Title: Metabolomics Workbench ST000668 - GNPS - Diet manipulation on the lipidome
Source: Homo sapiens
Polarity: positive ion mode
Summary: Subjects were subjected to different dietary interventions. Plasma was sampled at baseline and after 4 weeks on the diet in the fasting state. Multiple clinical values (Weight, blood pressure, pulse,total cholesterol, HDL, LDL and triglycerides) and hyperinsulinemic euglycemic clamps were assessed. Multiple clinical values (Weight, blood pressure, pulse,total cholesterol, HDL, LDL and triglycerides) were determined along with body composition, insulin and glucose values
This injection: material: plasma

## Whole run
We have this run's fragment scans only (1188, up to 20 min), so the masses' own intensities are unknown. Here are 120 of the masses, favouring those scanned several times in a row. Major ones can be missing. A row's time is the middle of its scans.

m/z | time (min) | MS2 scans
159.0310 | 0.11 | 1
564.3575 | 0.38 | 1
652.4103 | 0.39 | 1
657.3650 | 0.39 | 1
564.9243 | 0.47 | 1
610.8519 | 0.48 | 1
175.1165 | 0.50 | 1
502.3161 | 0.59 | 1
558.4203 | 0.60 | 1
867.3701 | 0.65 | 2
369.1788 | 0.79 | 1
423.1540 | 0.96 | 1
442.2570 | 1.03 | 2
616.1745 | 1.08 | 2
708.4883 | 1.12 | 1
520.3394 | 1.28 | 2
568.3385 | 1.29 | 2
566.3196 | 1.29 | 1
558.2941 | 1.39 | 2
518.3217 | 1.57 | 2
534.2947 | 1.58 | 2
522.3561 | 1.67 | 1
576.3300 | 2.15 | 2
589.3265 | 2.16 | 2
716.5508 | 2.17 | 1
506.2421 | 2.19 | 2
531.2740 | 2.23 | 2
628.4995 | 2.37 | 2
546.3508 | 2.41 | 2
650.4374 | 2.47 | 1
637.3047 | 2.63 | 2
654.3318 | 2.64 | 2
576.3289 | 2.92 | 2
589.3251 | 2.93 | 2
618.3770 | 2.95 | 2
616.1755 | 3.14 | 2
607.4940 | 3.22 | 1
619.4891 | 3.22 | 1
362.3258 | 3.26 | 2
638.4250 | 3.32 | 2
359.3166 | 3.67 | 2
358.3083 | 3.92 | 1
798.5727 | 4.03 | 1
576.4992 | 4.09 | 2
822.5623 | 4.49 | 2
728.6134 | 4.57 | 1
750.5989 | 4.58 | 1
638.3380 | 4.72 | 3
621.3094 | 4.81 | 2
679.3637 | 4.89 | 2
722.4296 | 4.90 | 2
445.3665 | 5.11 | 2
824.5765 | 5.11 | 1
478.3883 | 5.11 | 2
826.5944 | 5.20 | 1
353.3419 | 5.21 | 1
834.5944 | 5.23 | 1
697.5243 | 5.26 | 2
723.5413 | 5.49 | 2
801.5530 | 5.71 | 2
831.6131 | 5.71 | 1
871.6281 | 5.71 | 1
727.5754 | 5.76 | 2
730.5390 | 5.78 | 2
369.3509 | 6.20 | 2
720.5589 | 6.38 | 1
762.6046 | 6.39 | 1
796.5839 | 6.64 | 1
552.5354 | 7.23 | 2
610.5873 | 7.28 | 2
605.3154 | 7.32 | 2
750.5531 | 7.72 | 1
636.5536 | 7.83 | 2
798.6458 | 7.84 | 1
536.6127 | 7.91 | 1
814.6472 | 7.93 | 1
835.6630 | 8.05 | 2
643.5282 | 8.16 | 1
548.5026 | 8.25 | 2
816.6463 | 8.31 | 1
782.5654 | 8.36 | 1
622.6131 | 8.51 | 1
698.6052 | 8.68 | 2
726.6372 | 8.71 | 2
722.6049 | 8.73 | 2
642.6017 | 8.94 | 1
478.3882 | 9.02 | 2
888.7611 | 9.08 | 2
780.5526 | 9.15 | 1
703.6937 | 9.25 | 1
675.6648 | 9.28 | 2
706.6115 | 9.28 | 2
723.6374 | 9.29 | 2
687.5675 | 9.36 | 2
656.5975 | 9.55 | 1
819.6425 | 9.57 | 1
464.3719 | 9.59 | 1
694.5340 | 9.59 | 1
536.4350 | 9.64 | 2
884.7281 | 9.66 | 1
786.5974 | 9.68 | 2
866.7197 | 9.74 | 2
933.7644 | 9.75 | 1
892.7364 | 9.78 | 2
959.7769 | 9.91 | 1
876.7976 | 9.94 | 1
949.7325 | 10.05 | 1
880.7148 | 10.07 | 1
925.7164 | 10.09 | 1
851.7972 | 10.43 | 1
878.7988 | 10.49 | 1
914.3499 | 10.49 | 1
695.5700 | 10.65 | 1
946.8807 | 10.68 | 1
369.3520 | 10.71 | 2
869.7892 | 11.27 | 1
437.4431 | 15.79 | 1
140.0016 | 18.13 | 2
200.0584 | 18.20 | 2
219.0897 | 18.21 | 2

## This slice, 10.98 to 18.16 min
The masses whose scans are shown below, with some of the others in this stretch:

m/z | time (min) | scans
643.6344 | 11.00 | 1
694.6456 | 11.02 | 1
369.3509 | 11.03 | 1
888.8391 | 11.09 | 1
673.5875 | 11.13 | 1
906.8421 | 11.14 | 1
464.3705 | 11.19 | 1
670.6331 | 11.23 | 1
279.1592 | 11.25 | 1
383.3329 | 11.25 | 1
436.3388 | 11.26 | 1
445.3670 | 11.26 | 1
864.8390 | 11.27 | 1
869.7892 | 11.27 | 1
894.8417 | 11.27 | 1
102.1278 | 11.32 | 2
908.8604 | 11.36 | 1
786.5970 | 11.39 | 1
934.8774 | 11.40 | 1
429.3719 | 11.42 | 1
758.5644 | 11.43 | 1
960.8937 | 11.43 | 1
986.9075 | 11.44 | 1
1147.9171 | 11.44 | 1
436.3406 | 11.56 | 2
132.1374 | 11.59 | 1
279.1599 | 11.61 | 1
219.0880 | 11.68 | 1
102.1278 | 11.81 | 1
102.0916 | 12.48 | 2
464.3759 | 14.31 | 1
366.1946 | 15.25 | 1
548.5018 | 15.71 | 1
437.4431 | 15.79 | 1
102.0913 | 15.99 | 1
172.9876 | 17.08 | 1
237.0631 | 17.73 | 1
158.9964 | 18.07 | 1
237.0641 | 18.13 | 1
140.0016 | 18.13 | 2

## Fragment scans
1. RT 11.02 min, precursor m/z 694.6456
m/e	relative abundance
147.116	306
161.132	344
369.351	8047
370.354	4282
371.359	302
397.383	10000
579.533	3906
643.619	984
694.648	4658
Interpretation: Composition C47H84NO2+; not identified further.
Peaks: 369.351 = C27H45+; 397.383 = C29H49+; 579.533 = C40H69NO+•; 694.648 = C47H84NO2+ (precursor)

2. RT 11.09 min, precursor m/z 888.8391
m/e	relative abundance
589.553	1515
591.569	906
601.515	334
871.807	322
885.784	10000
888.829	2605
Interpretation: Tentative composition C57H110NO5+. Another ion of the same compound would help confirm this. Some main peaks are unassigned, so the spectrum may be mixed.

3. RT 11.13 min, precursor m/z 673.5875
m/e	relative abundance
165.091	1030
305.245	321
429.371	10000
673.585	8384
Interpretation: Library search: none. Formula candidates: C47H77O2+ 0.38; C45H78NaO2+ 0.14.

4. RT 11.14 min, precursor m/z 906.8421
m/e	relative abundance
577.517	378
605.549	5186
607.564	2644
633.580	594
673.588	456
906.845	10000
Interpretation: [M+NH4]+ of TG 54:1, C57H108O6 (rule-based lipid annotation).
Peaks: 577.517 = C37H69O4+; 605.549 = C39H73O4+; 607.564 = C39H75O4+; 633.580 = C41H77O4+; 906.845 = C57H112NO6+ (precursor)

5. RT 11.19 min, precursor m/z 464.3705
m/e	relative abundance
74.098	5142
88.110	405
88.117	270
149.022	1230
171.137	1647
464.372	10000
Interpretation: Tentative composition C28H50NO4+.
Peaks: 74.098 = C4H12N+; 149.022 = C8H5O3+; 171.137 = C10H19O2+; 464.372 = C28H50NO4+ (precursor)

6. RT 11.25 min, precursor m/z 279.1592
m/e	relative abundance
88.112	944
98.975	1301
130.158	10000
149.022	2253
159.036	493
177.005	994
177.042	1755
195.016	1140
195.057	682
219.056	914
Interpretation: Tentative composition C16H23O4+. Some main peaks are unassigned, so the spectrum may be mixed.

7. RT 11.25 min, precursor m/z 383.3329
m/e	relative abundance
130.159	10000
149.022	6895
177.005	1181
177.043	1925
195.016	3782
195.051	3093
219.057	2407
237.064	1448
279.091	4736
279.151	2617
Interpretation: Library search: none. No formula scored well. By mass alone: 130.159 C8H20N+.

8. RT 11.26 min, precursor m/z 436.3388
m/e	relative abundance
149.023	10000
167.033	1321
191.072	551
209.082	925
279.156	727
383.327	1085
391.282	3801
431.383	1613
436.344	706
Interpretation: Likely formula C26H42O4 ([M+NH4]+, ion C26H46NO4+). Likely class: Benzene and substituted derivatives. This scan alone may not settle the call.
Peaks: 149.023 = C8H5O3+; 167.033 = C8H7O4+; 191.072 = C11H11O3+; 209.082 = C11H13O4+; 391.282 = C24H39O4+ loss of C2H7N; 436.344 = C26H46NO4+ (precursor)
Possible structures for C26H42O4 [M+NH4]+ (probability): 7% Dinonyl phthalate, CCCCCCCCCOC(=O)c1ccccc1C(=O)OCCCCCCCCC; 3% dinonan-2-yl benzene-1,3-dicarboxylate, CCCCCCCC(C)OC(=O)c1cccc(C(=O)OC(C)CCCCCCC)c1; 90% not listed

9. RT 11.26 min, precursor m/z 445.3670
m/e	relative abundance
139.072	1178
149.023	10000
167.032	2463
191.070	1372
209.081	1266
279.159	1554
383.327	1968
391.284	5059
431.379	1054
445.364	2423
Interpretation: Tentative composition C29H49O3+. This spectrum alone may not be enough to confirm it.
Peaks: 149.023 = C8H5O3+; 191.070 = C11H11O3+; 383.327 = C27H43O+ loss of C2H6O2; 445.364 = C29H49O3+ (precursor)

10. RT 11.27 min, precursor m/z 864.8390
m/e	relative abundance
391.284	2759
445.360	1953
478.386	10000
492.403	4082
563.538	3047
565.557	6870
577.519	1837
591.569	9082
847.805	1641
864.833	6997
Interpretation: Composition C55H110NO5+; not identified further.

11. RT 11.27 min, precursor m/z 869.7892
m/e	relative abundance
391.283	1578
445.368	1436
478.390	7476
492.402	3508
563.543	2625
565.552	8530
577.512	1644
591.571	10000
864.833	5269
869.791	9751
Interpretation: Tentative composition C55H106NaO5+.
Peaks: 563.543 = C37H71O3+; 565.552 = C37H73O3+; 577.512 = C35H70NaO4+; 869.791 = C55H106NaO5+ (precursor)

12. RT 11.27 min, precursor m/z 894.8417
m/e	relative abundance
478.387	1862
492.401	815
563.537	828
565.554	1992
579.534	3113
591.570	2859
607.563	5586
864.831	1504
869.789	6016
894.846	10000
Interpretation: Composition C56H112NO6+; not identified further. Likely class: Glycerolipids.
Peaks: 478.387 = C29H52NO4+; 563.537 = C37H71O3+; 565.554 = C37H73O3+; 579.534 = C37H71O4+; 591.570 = C39H75O3+; 607.563 = C39H75O4+; 864.831 = C55H110NO5+ loss of CH2O; 894.846 = C56H112NO6+ (precursor)

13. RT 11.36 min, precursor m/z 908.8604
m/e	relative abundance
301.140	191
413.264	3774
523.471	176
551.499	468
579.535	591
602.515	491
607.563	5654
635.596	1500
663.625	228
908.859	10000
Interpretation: [M+NH4]+ of TG 54:0, C57H110O6 (rule-based lipid annotation).
Peaks: 551.499 = C35H67O4+; 579.535 = C37H71O4+; 607.563 = C39H75O4+; 635.596 = C41H79O4+; 663.625 = C43H83O4+; 908.859 = C57H114NO6+ (precursor)

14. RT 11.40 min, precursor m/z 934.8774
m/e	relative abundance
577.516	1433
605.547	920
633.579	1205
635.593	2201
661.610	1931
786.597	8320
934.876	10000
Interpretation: Level 3: TG 56:1 | C59H112O6 | [M+NH4]+.
Peaks: 577.516 = C37H69O4+; 605.547 = C39H73O4+; 633.579 = C41H77O4+; 635.593 = C41H79O4+; 661.610 = C43H81O4+; 934.876 = C59H116NO6+ (precursor)

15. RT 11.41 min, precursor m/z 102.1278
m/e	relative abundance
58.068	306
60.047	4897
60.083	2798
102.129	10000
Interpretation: Tentative composition C6H16N+.

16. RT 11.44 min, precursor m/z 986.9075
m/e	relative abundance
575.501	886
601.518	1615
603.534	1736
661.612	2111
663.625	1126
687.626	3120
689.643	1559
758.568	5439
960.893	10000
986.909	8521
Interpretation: Composition C63H120NO6+; not identified further.
Peaks: 575.501 = C37H67O4+; 601.518 = C39H69O4+; 603.534 = C39H71O4+; 661.612 = C43H81O4+; 663.625 = C43H83O4+; 687.626 = C45H83O4+; 689.643 = C45H85O4+; 960.893 = C61H118NO6+ loss of C2H2; 986.909 = C63H120NO6+ (precursor)

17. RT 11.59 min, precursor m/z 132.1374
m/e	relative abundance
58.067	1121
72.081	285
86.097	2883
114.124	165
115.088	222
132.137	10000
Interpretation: Likely formula C7H17NO ([M+H]+, ion C7H18NO+). Likely class: Organonitrogen compounds.
Peaks: 72.081 = C4H10N+ loss of C3H8O; 86.097 = C5H12N+ loss of C2H6O; 132.137 = C7H18NO+ (precursor)

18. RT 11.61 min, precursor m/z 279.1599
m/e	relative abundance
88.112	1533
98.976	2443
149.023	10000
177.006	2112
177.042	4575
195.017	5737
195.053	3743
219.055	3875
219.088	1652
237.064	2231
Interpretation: Composition C16H23O4+; not identified further. May be an in-source fragment. Some main peaks are unassigned, so the spectrum may be mixed.

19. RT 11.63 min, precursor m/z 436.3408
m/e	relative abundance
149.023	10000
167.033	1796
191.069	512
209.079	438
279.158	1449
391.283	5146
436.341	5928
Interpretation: Composition C26H46NO4+; not identified further.
Peaks: 149.023 = C8H5O3+; 167.033 = C8H7O4+; 191.069 = C11H11O3+; 209.079 = C11H13O4+; 279.158 = C16H23O4+ loss of C10H23N; 391.283 = C24H39O4+ loss of C2H7N; 436.341 = C26H46NO4+ (precursor)

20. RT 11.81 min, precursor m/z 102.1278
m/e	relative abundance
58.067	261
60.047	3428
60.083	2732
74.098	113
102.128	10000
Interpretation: Tentative composition C6H16N+.

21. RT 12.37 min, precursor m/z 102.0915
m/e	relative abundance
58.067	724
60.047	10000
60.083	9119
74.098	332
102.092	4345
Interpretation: Tentative composition C5H12NO+.

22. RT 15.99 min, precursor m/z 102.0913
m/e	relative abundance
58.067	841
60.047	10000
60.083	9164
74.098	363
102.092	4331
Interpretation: Tentative composition C5H12NO+.

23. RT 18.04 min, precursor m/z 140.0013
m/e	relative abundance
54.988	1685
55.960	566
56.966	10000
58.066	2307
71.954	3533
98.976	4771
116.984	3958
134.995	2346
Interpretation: Reads as inorganic or metal-containing ion.

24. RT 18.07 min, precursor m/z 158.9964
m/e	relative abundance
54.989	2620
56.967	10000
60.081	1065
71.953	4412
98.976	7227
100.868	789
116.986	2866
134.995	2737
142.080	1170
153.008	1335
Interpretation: Reads as inorganic or metal-containing ion.

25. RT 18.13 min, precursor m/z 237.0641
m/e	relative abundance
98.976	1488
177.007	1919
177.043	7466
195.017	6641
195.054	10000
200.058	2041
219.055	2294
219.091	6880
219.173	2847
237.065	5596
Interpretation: Reads as metal adduct ion.

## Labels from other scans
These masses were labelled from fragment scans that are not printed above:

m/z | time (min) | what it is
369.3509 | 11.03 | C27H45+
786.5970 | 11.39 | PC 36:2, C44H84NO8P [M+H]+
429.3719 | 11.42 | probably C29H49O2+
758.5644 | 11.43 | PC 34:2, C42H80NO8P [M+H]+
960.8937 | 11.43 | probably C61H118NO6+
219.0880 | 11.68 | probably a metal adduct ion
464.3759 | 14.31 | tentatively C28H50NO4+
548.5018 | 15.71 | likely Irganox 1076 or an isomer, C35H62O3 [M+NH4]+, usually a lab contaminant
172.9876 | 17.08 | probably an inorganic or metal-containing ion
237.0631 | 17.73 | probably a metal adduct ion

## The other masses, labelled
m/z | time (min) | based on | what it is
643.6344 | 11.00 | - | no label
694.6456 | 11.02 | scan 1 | C47H84NO2+
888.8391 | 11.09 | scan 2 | tentatively C57H110NO5+ (the spectrum may be mixed)
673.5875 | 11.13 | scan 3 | no label
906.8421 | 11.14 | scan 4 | TG 54:1, C57H108O6 [M+NH4]+
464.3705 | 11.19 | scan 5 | tentatively C28H50NO4+
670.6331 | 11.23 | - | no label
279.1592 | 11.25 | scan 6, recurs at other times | tentatively C16H23O4+ (the spectrum may be mixed) (perhaps background, or a peak's tail)
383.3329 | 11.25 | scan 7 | no label
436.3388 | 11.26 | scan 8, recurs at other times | probably C26H42O4 [M+NH4]+ (perhaps background, or a peak's tail)
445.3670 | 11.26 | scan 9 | tentatively C29H49O3+
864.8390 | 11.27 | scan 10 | probably C55H110NO5+
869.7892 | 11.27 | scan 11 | tentatively C55H106NaO5+
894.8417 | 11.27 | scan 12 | C56H112NO6+
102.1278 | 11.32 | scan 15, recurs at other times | tentatively C6H16N+ (perhaps background, or a peak's tail)
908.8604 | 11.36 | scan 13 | TG 54:0, C57H110O6 [M+NH4]+
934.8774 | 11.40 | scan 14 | TG 56:1, C59H112O6 [M+NH4]+
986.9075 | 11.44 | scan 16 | C63H120NO6+
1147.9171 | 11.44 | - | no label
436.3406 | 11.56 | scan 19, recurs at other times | C26H46NO4+ (perhaps background, or a peak's tail)
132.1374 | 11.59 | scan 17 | probably C7H17NO [M+H]+
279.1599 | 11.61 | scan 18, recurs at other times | probably C16H23O4+ (the spectrum may be mixed) (perhaps background, or a peak's tail)
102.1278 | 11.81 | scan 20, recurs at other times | tentatively C6H16N+ (perhaps background, or a peak's tail)
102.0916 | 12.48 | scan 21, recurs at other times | tentatively C5H12NO+ (perhaps background, or a peak's tail)
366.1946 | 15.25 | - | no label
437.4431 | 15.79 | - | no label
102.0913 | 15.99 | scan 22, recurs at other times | tentatively C5H12NO+ (perhaps background, or a peak's tail)
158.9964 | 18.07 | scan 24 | probably an inorganic or metal-containing ion
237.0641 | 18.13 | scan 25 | probably a metal adduct ion
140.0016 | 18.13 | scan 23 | probably an inorganic or metal-containing ion